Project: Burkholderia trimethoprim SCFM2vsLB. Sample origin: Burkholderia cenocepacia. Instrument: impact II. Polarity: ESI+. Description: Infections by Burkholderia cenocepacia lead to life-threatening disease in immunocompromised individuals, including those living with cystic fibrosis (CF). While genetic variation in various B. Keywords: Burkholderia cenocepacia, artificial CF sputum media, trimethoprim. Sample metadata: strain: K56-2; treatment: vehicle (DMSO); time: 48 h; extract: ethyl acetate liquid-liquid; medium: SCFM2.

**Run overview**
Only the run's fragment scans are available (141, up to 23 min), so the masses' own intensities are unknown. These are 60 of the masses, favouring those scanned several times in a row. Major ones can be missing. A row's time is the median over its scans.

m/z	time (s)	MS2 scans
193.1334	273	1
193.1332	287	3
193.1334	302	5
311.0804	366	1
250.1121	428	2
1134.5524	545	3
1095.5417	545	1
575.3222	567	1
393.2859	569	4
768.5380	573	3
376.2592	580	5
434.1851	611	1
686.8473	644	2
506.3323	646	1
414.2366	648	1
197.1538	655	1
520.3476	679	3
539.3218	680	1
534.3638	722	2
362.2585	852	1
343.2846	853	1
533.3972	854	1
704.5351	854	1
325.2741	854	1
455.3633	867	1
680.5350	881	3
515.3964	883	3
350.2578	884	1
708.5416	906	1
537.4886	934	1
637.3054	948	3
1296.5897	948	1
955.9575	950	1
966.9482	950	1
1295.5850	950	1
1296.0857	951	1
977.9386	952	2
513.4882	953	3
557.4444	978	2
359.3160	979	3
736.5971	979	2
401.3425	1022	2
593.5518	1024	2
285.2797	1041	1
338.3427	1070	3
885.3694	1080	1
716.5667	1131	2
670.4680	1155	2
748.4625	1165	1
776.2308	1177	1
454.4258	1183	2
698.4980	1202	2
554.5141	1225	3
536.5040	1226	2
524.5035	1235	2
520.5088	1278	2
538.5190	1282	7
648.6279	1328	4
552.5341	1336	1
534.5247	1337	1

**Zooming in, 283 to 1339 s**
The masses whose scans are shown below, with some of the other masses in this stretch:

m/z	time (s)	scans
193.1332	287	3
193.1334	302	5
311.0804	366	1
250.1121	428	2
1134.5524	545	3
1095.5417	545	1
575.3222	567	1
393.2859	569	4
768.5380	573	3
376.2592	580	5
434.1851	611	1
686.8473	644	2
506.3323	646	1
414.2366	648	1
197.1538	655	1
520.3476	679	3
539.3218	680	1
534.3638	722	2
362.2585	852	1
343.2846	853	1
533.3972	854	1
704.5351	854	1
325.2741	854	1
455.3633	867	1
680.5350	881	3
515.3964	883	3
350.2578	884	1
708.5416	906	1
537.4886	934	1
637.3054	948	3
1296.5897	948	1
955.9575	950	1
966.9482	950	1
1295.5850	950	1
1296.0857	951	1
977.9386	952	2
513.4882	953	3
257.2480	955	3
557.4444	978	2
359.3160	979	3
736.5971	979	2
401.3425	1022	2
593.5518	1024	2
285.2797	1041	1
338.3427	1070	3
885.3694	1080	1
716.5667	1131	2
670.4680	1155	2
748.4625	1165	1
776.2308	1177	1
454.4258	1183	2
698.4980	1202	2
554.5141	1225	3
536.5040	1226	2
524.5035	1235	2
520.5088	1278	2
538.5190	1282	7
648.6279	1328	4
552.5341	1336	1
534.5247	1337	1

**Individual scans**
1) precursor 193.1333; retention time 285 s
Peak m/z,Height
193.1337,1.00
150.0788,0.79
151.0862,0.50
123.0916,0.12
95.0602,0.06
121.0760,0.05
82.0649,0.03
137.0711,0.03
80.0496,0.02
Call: C11H17N2O+; most likely C11H16N2O as [M+H]+. No structure assigned. (p = 0.97).
Candidates for C11H16N2O [M+H]+, with the chance of each:
Le-pyrrolopyrazine B, CC(C)Cc1ncc2n(c1=O)CCC2: 0.50
none of these: 0.50
Annotated peaks:
193.1337 C11H17N2O+ (precursor)
151.0862 C8H11N2O+ (C3H6 lost)
123.0916 C7H11N2+ (C4H6O lost)
121.0760 C7H9N2+ (C4H8O lost)
95.0602 C5H7N2+ (C6H10O lost)

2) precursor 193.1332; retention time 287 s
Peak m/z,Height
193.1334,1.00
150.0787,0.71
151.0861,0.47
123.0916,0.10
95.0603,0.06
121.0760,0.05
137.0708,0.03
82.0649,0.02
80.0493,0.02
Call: C11H17N2O+; most likely C11H16N2O as [M+H]+. No structure assigned. (p = 0.97).
Candidates for C11H16N2O [M+H]+, with the chance of each:
Le-pyrrolopyrazine B, CC(C)Cc1ncc2n(c1=O)CCC2: 0.50
none of these: 0.50
Annotated peaks:
193.1334 C11H17N2O+ (precursor)
151.0861 C8H11N2O+ (C3H6 lost)
123.0916 C7H11N2+ (C4H6O lost)
121.0760 C7H9N2+ (C4H8O lost)
95.0603 C5H7N2+ (C6H10O lost)

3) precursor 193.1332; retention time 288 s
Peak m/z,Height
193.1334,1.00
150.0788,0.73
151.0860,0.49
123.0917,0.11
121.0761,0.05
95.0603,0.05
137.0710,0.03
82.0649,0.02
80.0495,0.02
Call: C11H17N2O+; most likely C11H16N2O as [M+H]+. No structure assigned. (p = 0.97).
Candidates for C11H16N2O [M+H]+, with the chance of each:
Le-pyrrolopyrazine B, CC(C)Cc1ncc2n(c1=O)CCC2: 0.50
none of these: 0.50
Annotated peaks:
193.1334 C11H17N2O+ (precursor)
151.0860 C8H11N2O+ (C3H6 lost)
137.0710 C7H9N2O+ (C4H8 lost)
123.0917 C7H11N2+ (C4H6O lost)
121.0761 C7H9N2+ (C4H8O lost)
95.0603 C5H7N2+ (C6H10O lost)

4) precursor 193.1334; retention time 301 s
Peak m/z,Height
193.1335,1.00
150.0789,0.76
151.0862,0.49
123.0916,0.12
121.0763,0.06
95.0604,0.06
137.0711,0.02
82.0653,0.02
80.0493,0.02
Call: C11H17N2O+; most likely C11H16N2O as [M+H]+. No structure assigned. (p = 0.97).
Candidates for C11H16N2O [M+H]+, with the chance of each:
Le-pyrrolopyrazine B, CC(C)Cc1ncc2n(c1=O)CCC2: 0.50
none of these: 0.50
Annotated peaks:
193.1335 C11H17N2O+ (precursor)
151.0862 C8H11N2O+ (C3H6 lost)
123.0916 C7H11N2+ (C4H6O lost)
121.0763 C7H9N2+ (C4H8O lost)
95.0604 C5H7N2+ (C6H10O lost)

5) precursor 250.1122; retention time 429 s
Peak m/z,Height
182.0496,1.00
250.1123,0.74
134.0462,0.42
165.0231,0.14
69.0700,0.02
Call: C11H16N5S+; most likely C11H15N5S as [M+H]+. No structure assigned. (p = 0.97). Class: Imidazopyrimidines.
Candidates for C11H15N5S [M+H]+, with the chance of each:
N-(3-methylbut-2-enyl)-2-methylsulfanyl-7H-purin-6-amine, CSc1nc(NCC=C(C)C)c2[nH]cnc2n1: 0.34
none of these: 0.66
Annotated peaks:
250.1123 C11H16N5S+ (precursor)
182.0496 C6H8N5S+ (C5H8 lost)
165.0231 C6H5N4S+ (C5H11N lost)
134.0462 C5H4N5+

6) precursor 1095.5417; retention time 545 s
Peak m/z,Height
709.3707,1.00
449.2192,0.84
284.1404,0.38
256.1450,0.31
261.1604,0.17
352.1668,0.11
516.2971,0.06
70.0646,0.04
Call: C63H71N10O8+; most likely C63H70N10O8 as [M+H]+. No structure assigned. (p = 0.75).
Annotated peaks:
261.1604 C15H21N2O2+
70.0646 C4H8N+

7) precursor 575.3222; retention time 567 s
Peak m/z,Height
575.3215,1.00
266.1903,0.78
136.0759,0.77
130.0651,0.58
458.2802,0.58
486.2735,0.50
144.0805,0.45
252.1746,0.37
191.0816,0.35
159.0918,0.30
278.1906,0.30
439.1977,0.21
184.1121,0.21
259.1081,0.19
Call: [M+H]+ of C33H42N4O5; a weak lead is CC(C)=CCCC(C)=CCC12CC(C(=O)NC(C)C(=O)O)N(C(=O)C(N)Cc3ccc(O)cc3)C1Nc1ccccc12 or something close to it. (p = 0.50). Class: Carboxylic acids and derivatives.
Annotated peaks:
575.3215 C33H43N4O5+ (precursor)
486.2735 C30H36N3O3+ (C3H7NO2 lost)
458.2802 C29H36N3O2+
439.1977 C23H27N4O5+
278.1906 C20H24N+
266.1903 C19H24N+
259.1081 C14H15N2O3+
252.1746 C18H22N+
191.0816 C10H11N2O2+
184.1121 C13H14N+
159.0918 C10H11N2+
144.0805 C10H10N+
136.0759 C8H10NO+
130.0651 C9H8N+

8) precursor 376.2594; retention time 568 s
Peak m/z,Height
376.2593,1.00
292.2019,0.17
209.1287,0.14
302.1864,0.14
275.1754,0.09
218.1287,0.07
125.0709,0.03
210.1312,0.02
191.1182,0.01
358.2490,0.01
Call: Tentatively CC(C)(C)C(=O)Nc1cc(NC(=O)C(C)(C)C)cc(NC(=O)C(C)(C)C)c1 (C21H33N3O3, [M+H]+). (p = 0.69). Class: Benzene and substituted derivatives.
Candidates for C21H33N3O3 [M+H]+, with the chance of each:
CC(C)(C)C(=O)Nc1cc(NC(=O)C(C)(C)C)cc(NC(=O)C(C)(C)C)c1: 0.69
none of these: 0.31
Annotated peaks:
376.2593 C21H34N3O3+ (precursor)
358.2490 C21H32N3O2+ (H2O lost)
302.1864 C17H24N3O2+ (C4H10O lost)
292.2019 C16H26N3O2+ (C5H8O lost)
275.1754 C16H23N2O2+
218.1287 C12H16N3O+
209.1287 C11H17N2O2+
191.1182 C11H15N2O+
125.0709 C6H9N2O+

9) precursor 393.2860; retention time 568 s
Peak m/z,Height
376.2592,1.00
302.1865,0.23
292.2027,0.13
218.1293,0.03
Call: Tentatively CC(C)(C)C(=O)Nc1cc(NC(=O)C(C)(C)C)cc(NC(=O)C(C)(C)C)c1 (C21H33N3O3, [M+NH4]+). (p = 0.65).
Candidates for C21H33N3O3 [M+NH4]+, with the chance of each:
CC(C)(C)C(=O)Nc1cc(NC(=O)C(C)(C)C)cc(NC(=O)C(C)(C)C)c1: 0.65
none of these: 0.35
Annotated peaks:
376.2592 C21H34N3O3+ (NH3 lost)
292.2027 C16H26N3O2+

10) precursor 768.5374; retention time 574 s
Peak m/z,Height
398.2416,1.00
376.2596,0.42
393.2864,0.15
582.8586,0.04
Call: Appears at about the same time as scan 9, and the two masses fit one molecule, C21H33N3O3, as [M+NH4]+ there and [2M+NH4]+ here. The ion is then C42H70N7O6+.

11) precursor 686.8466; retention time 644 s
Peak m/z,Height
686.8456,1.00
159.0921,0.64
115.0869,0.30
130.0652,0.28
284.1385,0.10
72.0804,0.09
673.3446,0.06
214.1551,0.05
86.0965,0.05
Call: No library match. No formula scored well. Fragments with one fitting formula: 115.0869 C5H11N2O+, 86.0965 C5H12N+, 72.0804 C4H10N+.

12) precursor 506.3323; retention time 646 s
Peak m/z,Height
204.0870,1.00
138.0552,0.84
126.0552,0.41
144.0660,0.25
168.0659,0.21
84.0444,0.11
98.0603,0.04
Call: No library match. Candidate ion formulas, none certain: C25H48NO9+, score 0.41.

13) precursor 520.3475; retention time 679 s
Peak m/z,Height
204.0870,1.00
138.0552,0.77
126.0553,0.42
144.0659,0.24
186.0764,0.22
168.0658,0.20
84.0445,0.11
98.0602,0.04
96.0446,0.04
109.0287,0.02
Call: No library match. Candidate ion formulas, none certain: C26H50NO9+, score 0.41.

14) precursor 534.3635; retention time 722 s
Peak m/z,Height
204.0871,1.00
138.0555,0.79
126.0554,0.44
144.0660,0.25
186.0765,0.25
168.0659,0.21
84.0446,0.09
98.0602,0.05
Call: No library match. Candidate ion formulas, none certain: C27H52NO9+, score 0.34.

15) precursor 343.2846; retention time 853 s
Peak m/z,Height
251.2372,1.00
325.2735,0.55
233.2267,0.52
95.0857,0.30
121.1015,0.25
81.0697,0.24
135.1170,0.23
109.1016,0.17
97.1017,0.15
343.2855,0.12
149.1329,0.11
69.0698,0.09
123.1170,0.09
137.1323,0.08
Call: [M+H]+ of MG 17:1, C20H38O4. (p = 0.95).
Annotated peaks:
343.2855 C20H39O4+ (precursor)
325.2735 C20H37O3+ (H2O lost)
251.2372 C17H31O+ (C3H8O3 lost)
233.2267 C17H29+
149.1329 C11H17+
137.1323 C10H17+
135.1170 C10H15+
123.1170 C9H15+
121.1015 C9H13+
109.1016 C8H13+
97.1017 C7H13+
95.0857 C7H11+
81.0697 C6H9+
69.0698 C5H9+

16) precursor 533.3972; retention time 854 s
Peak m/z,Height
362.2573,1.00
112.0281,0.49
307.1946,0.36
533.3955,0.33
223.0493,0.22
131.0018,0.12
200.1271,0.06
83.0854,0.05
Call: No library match. Candidate ion formulas, none certain: C28H57N2O5S+, score 0.13.

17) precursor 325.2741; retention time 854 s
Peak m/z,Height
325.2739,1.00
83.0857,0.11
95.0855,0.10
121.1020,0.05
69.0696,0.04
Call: Comes out with scan 15, and together they fit one molecule, C20H38O4, as [M+H]+ there and [M+H-H2O]+ here. So this ion is probably C20H37O3+.
Candidates for C20H36O3 [M+H]+, with the chance of each:
CC(=O)OC1CCCC2(C)C(C(C)CCCC(C)(C)O)CCC12: 0.08
CC(=O)OC1CCCC2(C)C(C(C)CCC(O)C(C)C)CCC12: 0.04
CC(=O)OC1(C(C)CCCC(C)(C)O)CCC2CCCCC21C: 0.04
none of these: 0.84
Annotated peaks:
325.2739 C20H37O3+ (precursor)
121.1020 C9H13+
95.0855 C7H11+
83.0857 C6H11+
69.0696 C5H9+

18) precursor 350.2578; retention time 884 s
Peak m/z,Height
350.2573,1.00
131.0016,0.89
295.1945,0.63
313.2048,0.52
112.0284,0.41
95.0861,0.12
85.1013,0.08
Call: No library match. No formula scored well. Fragments with one fitting formula: 95.0861 C7H11+, 85.1013 C6H13+.

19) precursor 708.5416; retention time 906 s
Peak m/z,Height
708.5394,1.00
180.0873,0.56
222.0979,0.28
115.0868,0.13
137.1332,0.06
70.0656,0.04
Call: Likely Bacteriohopanetetrol carbapseudopentose ether, CC(CCC(O)C(O)C(O)COC1C(N)C(O)C(O)C1(O)CO)C1CCC2(C)C1CCC1(C)C2CCC2C3(C)CCCC(C)(C)C3CCC21C or a close isomer (C41H73NO8, [M+H]+). (p = 0.80). Class: Prenol lipids.
Candidates for C41H73NO8 [M+H]+, with the chance of each:
Bacteriohopanetetrol carbapseudopentose ether, CC(CCC(O)C(O)C(O)COC1C(N)C(O)C(O)C1(O)CO)C1CCC2(C)C1CCC1(C)C2CCC2C3(C)CCCC(C)(C)C3CCC21C: 0.14
none of these: 0.86
Annotated peaks:
708.5394 C41H74NO8+ (precursor)
222.0979 C8H16NO6+
180.0873 C6H14NO5+
137.1332 C10H17+
70.0656 C4H8N+

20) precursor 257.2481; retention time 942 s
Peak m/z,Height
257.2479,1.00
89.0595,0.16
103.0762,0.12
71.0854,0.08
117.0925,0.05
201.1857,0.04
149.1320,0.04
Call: C16H33O2+; most likely C16H32O2 as [M+H]+. No structure assigned. (p = 0.99). Class: Fatty Acyls.
Candidates for C16H32O2 [M+H]+, with the chance of each:
Ethyl myristate, CCCCCCCCCCCCCC(=O)OCC: 0.29
Methyl pentadecanoate, CCCCCCCCCCCCCCC(=O)OC: 0.09
Palmitic acid, CCCCCCCCCCCCCCCC(=O)O: 0.04
none of these: 0.58
Annotated peaks:
257.2479 C16H33O2+ (precursor)
201.1857 C12H25O2+ (C4H8 lost)
117.0925 C6H13O2+
103.0762 C5H11O2+
71.0854 C5H11+

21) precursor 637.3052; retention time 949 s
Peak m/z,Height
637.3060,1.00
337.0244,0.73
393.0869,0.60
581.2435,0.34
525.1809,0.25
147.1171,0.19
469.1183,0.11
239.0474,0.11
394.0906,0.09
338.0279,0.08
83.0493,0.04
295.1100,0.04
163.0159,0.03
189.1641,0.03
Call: Ion formula probably C33H51O8P2+. A better scan would help confirm this. (p = 0.75).
Annotated peaks:
637.3060 C33H51O8P2+ (precursor)
581.2435 C29H43O8P2+ (C4H8 lost)
525.1809 C25H35O8P2+
469.1183 C21H27O8P2+
393.0869 C15H23O8P2+
147.1171 C11H15+
83.0493 C5H7O+

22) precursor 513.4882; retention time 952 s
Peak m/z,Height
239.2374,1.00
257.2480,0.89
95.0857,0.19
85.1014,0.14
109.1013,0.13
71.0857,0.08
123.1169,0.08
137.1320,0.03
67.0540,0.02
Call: Elutes with scan 20, and together they fit one molecule, C16H32O2, as [M+H]+ there and [2M+H]+ here. That would make the ion C32H65O4+.
Annotated peaks:
257.2480 C16H33O2+
239.2374 C16H31O+
123.1169 C9H15+
109.1013 C8H13+
95.0857 C7H11+
85.1014 C6H13+
71.0857 C5H11+

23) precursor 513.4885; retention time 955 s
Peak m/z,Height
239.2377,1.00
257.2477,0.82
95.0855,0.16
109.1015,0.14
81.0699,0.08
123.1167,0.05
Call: This mass peaks at the same time as that of scan 20, and the two masses fit one molecule, C16H32O2, as [M+H]+ there and [2M+H]+ here. That would make the ion C32H65O4+.
Annotated peaks:
257.2477 C16H33O2+
239.2377 C16H31O+
123.1167 C9H15+
109.1015 C8H13+
95.0855 C7H11+
81.0699 C6H9+

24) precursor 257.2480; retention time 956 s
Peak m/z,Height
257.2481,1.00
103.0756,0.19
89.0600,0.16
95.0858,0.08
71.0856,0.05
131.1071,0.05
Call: The ion is C16H33O2+. May be an in-source fragment. (p = 1.00).
Annotated peaks:
257.2481 C16H33O2+ (precursor)
131.1071 C7H15O2+
103.0756 C5H11O2+
95.0858 C7H11+
71.0856 C5H11+

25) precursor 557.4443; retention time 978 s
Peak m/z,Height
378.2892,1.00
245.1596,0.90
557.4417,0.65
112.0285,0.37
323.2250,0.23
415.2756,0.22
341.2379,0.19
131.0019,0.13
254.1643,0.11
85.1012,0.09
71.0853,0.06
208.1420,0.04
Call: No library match. No formula scored well. Fragments with one fitting formula: 85.1012 C6H13+, 71.0853 C5H11+.

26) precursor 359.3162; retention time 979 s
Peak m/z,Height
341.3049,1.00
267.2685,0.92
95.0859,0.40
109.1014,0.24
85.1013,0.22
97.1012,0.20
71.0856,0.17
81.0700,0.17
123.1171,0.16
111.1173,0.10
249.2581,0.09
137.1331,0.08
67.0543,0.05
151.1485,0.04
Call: [M+H]+ of C21H42O4. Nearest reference: MG 18:0; the fit is partial. Branching and the place of the chain on the backbone are not determined. Class: monoacylglycerol.
Annotated peaks:
341.3049 C21H41O3+ (H2O lost)
267.2685 C18H35O+ (C3H8O3 lost)
249.2581 C18H33+
151.1485 C11H19+
137.1331 C10H17+
123.1171 C9H15+
111.1173 C8H15+
109.1014 C8H13+
97.1012 C7H13+
95.0859 C7H11+
85.1013 C6H13+
81.0700 C6H9+
71.0856 C5H11+
67.0543 C5H7+

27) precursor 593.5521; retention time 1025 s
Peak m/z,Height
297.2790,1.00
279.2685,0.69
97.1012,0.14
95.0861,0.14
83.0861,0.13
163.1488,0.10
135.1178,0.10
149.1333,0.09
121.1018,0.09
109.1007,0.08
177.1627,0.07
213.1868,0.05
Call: The ion is C38H73O4+. (p = 0.97).
Annotated peaks:
297.2790 C19H37O2+
279.2685 C19H35O+
213.1868 C13H25O2+
177.1627 C13H21+
163.1488 C12H19+
149.1333 C11H17+
135.1178 C10H15+
121.1018 C9H13+
109.1007 C8H13+
97.1012 C7H13+
95.0861 C7H11+
83.0861 C6H11+

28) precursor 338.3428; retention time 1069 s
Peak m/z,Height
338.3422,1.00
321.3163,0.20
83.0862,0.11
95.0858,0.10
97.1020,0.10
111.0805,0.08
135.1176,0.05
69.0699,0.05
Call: The ion is C22H44NO+. (p = 1.00).
Annotated peaks:
338.3422 C22H44NO+ (precursor)
321.3163 C22H41O+ (NH3 lost)
135.1176 C10H15+
111.0805 C7H11O+
97.1020 C7H13+
95.0858 C7H11+
83.0862 C6H11+
69.0699 C5H9+

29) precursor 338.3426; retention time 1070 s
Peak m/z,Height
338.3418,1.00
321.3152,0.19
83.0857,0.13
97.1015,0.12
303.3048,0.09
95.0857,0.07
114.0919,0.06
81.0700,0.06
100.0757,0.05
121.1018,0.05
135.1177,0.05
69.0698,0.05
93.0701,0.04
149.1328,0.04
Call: C22H44NO+; most likely C22H43NO as [M+H]+. No structure assigned. (p = 0.96). Class: Fatty Acyls.
Annotated peaks:
338.3418 C22H44NO+ (precursor)
321.3152 C22H41O+ (NH3 lost)
303.3048 C22H39+ (H2O + NH3 lost)
149.1328 C11H17+
135.1177 C10H15+
121.1018 C9H13+
114.0919 C6H12NO+
100.0757 C5H10NO+
97.1015 C7H13+
95.0857 C7H11+
93.0701 C7H9+
83.0857 C6H11+
81.0700 C6H9+
69.0698 C5H9+

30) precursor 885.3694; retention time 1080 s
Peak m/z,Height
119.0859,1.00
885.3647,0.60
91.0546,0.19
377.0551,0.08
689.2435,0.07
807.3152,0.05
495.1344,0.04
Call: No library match. No formula scored well. Fragments with one fitting formula: 119.0859 C9H11+, 91.0546 C7H7+.

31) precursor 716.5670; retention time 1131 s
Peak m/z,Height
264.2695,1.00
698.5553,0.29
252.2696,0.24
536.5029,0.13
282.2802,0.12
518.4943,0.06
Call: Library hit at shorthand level: HexCer 34:1;O3 | C40H77NO9 | [M+H]+. Compound class: hexosylceramide.
Annotated peaks:
698.5553 C40H76NO8+ (H2O lost)
536.5029 C34H66NO3+
282.2802 C18H36NO+
264.2695 C18H34N+
252.2696 C17H34N+

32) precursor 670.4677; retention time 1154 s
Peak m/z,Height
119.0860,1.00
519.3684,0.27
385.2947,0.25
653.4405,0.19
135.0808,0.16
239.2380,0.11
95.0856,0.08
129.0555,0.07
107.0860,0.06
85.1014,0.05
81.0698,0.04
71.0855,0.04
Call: Ion formula probably C40H64NO7+. (p = 0.70).
Candidates for C40H60O7 [M+NH4]+, with the chance of each:
CCCCCCCCCCCCCCCC(=O)OCC(O)C1OC(c2ccc(C)c(C)c2)OC2COC(c3ccc(C)c(C)c3)OC21 (in silico): 0.11
CCCCCCCCCCCCCCCC(=O)OC(CO)C1OC(c2ccc(C)c(C)c2)OC2COC(c3ccc(C)c(C)c3)OC21 (in silico): 0.03
none of these: 0.86
Annotated peaks:
653.4405 C40H61O7+ (NH3 lost)
519.3684 C31H51O6+
385.2947 C22H41O5+
239.2380 C16H31O+
135.0808 C9H11O+
129.0555 C6H9O3+
119.0860 C9H11+
107.0860 C8H11+
95.0856 C7H11+
85.1014 C6H13+

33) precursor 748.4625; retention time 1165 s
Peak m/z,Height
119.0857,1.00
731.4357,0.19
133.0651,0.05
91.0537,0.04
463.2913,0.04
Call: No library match. Candidate ion formulas, none certain: C41H66NO11+, score 0.39; C47H62N3O5+, score 0.10. Precursor loses NH3 to 731.4357.

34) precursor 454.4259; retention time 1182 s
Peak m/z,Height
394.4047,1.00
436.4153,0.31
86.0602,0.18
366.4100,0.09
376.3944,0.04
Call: C28H56NO3+; most likely C28H55NO3 as [M+H]+. No structure assigned. (p = 0.87).
Candidates for C28H55NO3 [M+H]+, with the chance of each:
CCCCCCCCCCCCCCCCCCCCCCCC(=O)C(CO)NC(C)=O (in silico): 0.12
none of these: 0.88
Annotated peaks:
436.4153 C28H54NO2+ (H2O lost)
394.4047 C26H52NO+ (C2H4O2 lost)
376.3944 C26H50N+ (C2H6O3 lost)
366.4100 C25H52N+ (C3H4O3 lost)
86.0602 C4H8NO+

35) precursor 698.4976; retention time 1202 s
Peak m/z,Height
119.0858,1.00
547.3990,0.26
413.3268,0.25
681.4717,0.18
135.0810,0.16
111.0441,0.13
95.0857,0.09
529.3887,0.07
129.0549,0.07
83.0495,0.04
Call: Ion formula probably C42H68NO7+. (p = 0.64).
Candidates for C42H64O7 [M+NH4]+, with the chance of each:
CCCCCCCCCCCCCCCCCC(=O)OCC(O)C1OC(c2ccc(C)c(C)c2)OC2COC(c3ccc(C)c(C)c3)OC21: 0.33
none of these: 0.67
Annotated peaks:
681.4717 C42H65O7+ (NH3 lost)
547.3990 C33H55O6+
529.3887 C33H53O5+
413.3268 C24H45O5+
135.0810 C9H11O+
129.0549 C6H9O3+
119.0858 C9H11+
111.0441 C6H7O2+
95.0857 C7H11+

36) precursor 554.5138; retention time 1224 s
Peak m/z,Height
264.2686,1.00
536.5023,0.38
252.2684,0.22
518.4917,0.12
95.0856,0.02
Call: C34H68NO4+; most likely C34H67NO4 as [M+H]+. No structure assigned. (p = 0.99).
Annotated peaks:
536.5023 C34H66NO3+ (H2O lost)
518.4917 C34H64NO2+ (2 H2O lost)
264.2686 C18H34N+
252.2684 C17H34N+

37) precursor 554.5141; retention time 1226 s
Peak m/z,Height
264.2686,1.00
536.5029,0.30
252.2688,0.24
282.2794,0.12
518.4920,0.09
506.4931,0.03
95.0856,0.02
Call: C34H68NO4+; most likely C34H67NO4 as [M+H]+. No structure assigned. (p = 0.97).
Annotated peaks:
536.5029 C34H66NO3+ (H2O lost)
518.4920 C34H64NO2+ (2 H2O lost)
282.2794 C18H36NO+
264.2686 C18H34N+
252.2688 C17H34N+

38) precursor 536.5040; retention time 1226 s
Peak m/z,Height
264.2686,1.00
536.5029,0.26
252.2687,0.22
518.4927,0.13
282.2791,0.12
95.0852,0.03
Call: Elutes with scan 36, and together they fit one molecule, C34H67NO4, as [M+H]+ there and [M+H-H2O]+ here. Going by this scan only: Level 3: Cer 18:1;O2/16:1 | C34H65NO3 | [M+H]+. Double-bond positions are not determined.
Annotated peaks:
536.5029 C34H66NO3+ (precursor)
518.4927 C34H64NO2+ (H2O lost)
282.2791 C18H36NO+
264.2686 C18H34N+
252.2687 C17H34N+

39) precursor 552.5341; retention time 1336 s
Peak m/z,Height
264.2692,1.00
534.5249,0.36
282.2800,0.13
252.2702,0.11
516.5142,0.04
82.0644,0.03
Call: The fragments point to ceramide: Cer 18:1;O2/17:0, C35H69NO3, [M+H]+. Double-bond positions are not determined.
Annotated peaks:
534.5249 C35H68NO2+ (H2O lost)
282.2800 C18H36NO+
264.2692 C18H34N+
252.2702 C17H34N+

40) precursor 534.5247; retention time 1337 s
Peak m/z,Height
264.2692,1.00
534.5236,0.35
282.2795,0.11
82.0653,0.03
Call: Elutes with scan 39, and together they fit one molecule, C35H69NO3, as [M+H]+ there and [M+H-H2O]+ here. Tentatively the lipid Cer 35:1;O2 (C35H69NO3, [M+H-H2O]+). (p = 0.59).
Annotated peaks:
534.5236 C35H68NO2+ (precursor)
282.2795 C18H36NO+
264.2692 C18H34N+

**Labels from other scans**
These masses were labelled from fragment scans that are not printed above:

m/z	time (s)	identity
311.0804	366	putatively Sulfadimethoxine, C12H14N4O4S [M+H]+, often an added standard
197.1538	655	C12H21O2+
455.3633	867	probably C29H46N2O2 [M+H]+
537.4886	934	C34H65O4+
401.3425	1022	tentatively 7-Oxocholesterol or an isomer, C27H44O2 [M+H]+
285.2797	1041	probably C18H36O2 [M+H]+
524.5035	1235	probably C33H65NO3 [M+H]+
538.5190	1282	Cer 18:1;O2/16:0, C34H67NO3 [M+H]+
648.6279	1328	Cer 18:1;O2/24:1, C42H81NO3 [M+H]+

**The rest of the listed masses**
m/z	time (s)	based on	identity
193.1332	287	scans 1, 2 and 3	probably C11H16N2O [M+H]+
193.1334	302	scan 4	probably C11H16N2O [M+H]+
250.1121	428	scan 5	probably C11H15N5S [M+H]+
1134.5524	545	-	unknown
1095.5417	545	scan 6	probably C63H70N10O8 [M+H]+
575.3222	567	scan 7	tentatively CC(C)=CCCC(C)=CCC12CC(C(=O)NC(C)C(=O)O)N(C(=O)C(N)Cc3ccc(O)cc3)C1Nc1ccccc12 or an isomer, C33H42N4O5 [M+H]+
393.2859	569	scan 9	tentatively CC(C)(C)C(=O)Nc1cc(NC(=O)C(C)(C)C)cc(NC(=O)C(C)(C)C)c1, C21H33N3O3 [M+NH4]+, usually a lab contaminant
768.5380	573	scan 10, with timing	probably [2M+NH4]+ of the molecule that gives 393.2859 (C21H33N3O3), usually a lab contaminant
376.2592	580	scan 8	tentatively CC(C)(C)C(=O)Nc1cc(NC(=O)C(C)(C)C)cc(NC(=O)C(C)(C)C)c1, C21H33N3O3 [M+H]+, usually a lab contaminant
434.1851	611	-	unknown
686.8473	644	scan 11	unknown
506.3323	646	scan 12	unknown
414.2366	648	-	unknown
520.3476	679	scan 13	unknown
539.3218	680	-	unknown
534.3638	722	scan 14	unknown
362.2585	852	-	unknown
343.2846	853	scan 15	MG 17:1, C20H38O4 [M+H]+
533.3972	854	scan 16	unknown
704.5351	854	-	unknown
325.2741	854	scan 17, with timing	probably [M+H-H2O]+ of the molecule that gives 343.2846 (MG 17:1)
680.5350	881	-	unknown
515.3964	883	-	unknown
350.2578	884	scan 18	unknown
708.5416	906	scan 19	likely Bacteriohopanetetrol carbapseudopentose ether or an isomer, C41H73NO8 [M+H]+
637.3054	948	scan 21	tentatively C33H51O8P2+
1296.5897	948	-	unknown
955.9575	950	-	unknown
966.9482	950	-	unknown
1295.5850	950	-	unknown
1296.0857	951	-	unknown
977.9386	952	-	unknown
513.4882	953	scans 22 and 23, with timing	probably [2M+H]+ of the molecule that gives 257.2480 (C16H32O2)
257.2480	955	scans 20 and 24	probably C16H32O2 [M+H]+
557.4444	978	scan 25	unknown
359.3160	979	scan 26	tentatively MG 18:0 or an isomer, C21H42O4 [M+H]+
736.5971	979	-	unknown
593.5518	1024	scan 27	C38H73O4+
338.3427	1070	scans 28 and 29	probably C22H43NO [M+H]+
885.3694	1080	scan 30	unknown
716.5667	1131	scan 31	putatively HexCer 34:1;O3, C40H77NO9 [M+H]+
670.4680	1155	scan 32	tentatively C40H64NO7+
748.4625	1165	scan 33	unknown
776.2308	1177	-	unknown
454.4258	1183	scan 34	probably C28H55NO3 [M+H]+
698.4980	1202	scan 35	tentatively C42H68NO7+
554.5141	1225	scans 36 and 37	probably C34H67NO4 [M+H]+
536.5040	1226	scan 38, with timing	Cer 18:1;O2/16:1, C34H65NO3 [M+H]+, though it may just be [M+H-H2O]+ of the molecule that gives 554.5141 (C34H67NO4)
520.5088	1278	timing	probably [M+H-H2O]+ of the molecule that gives 538.5190 (Cer 18:1;O2/16:0)
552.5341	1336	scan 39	Cer 18:1;O2/17:0, C35H69NO3 [M+H]+
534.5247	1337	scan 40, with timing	probably [M+H-H2O]+ of the molecule that gives 552.5341 (Cer 18:1;O2/17:0)

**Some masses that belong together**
- At 569 s, 2 masses probably come from one molecule, tentatively CC(C)(C)C(=O)Nc1cc(NC(=O)C(C)(C)C)cc(NC(=O)C(C)(C)C)c1 (C21H33N3O3), usually a lab contaminant: 393.2859 [M+NH4]+ and 768.5380 [2M+NH4]+.
- At 853 s, 2 masses probably come from one molecule, MG 17:1 (C20H38O4): 343.2846 [M+H]+ and 325.2741 [M+H-H2O]+.
- At 955 s, 2 masses probably come from one molecule, C16H32O2: 257.2480 [M+H]+ and 513.4882 [2M+H]+.
- At 1282 s, 2 masses probably come from one molecule, Cer 18:1;O2/16:0 (C34H67NO3): 538.5190 [M+H]+ and 520.5088 [M+H-H2O]+.
- At 1336 s, 2 masses probably come from one molecule, Cer 18:1;O2/17:0 (C35H69NO3): 552.5341 [M+H]+ and 534.5247 [M+H-H2O]+.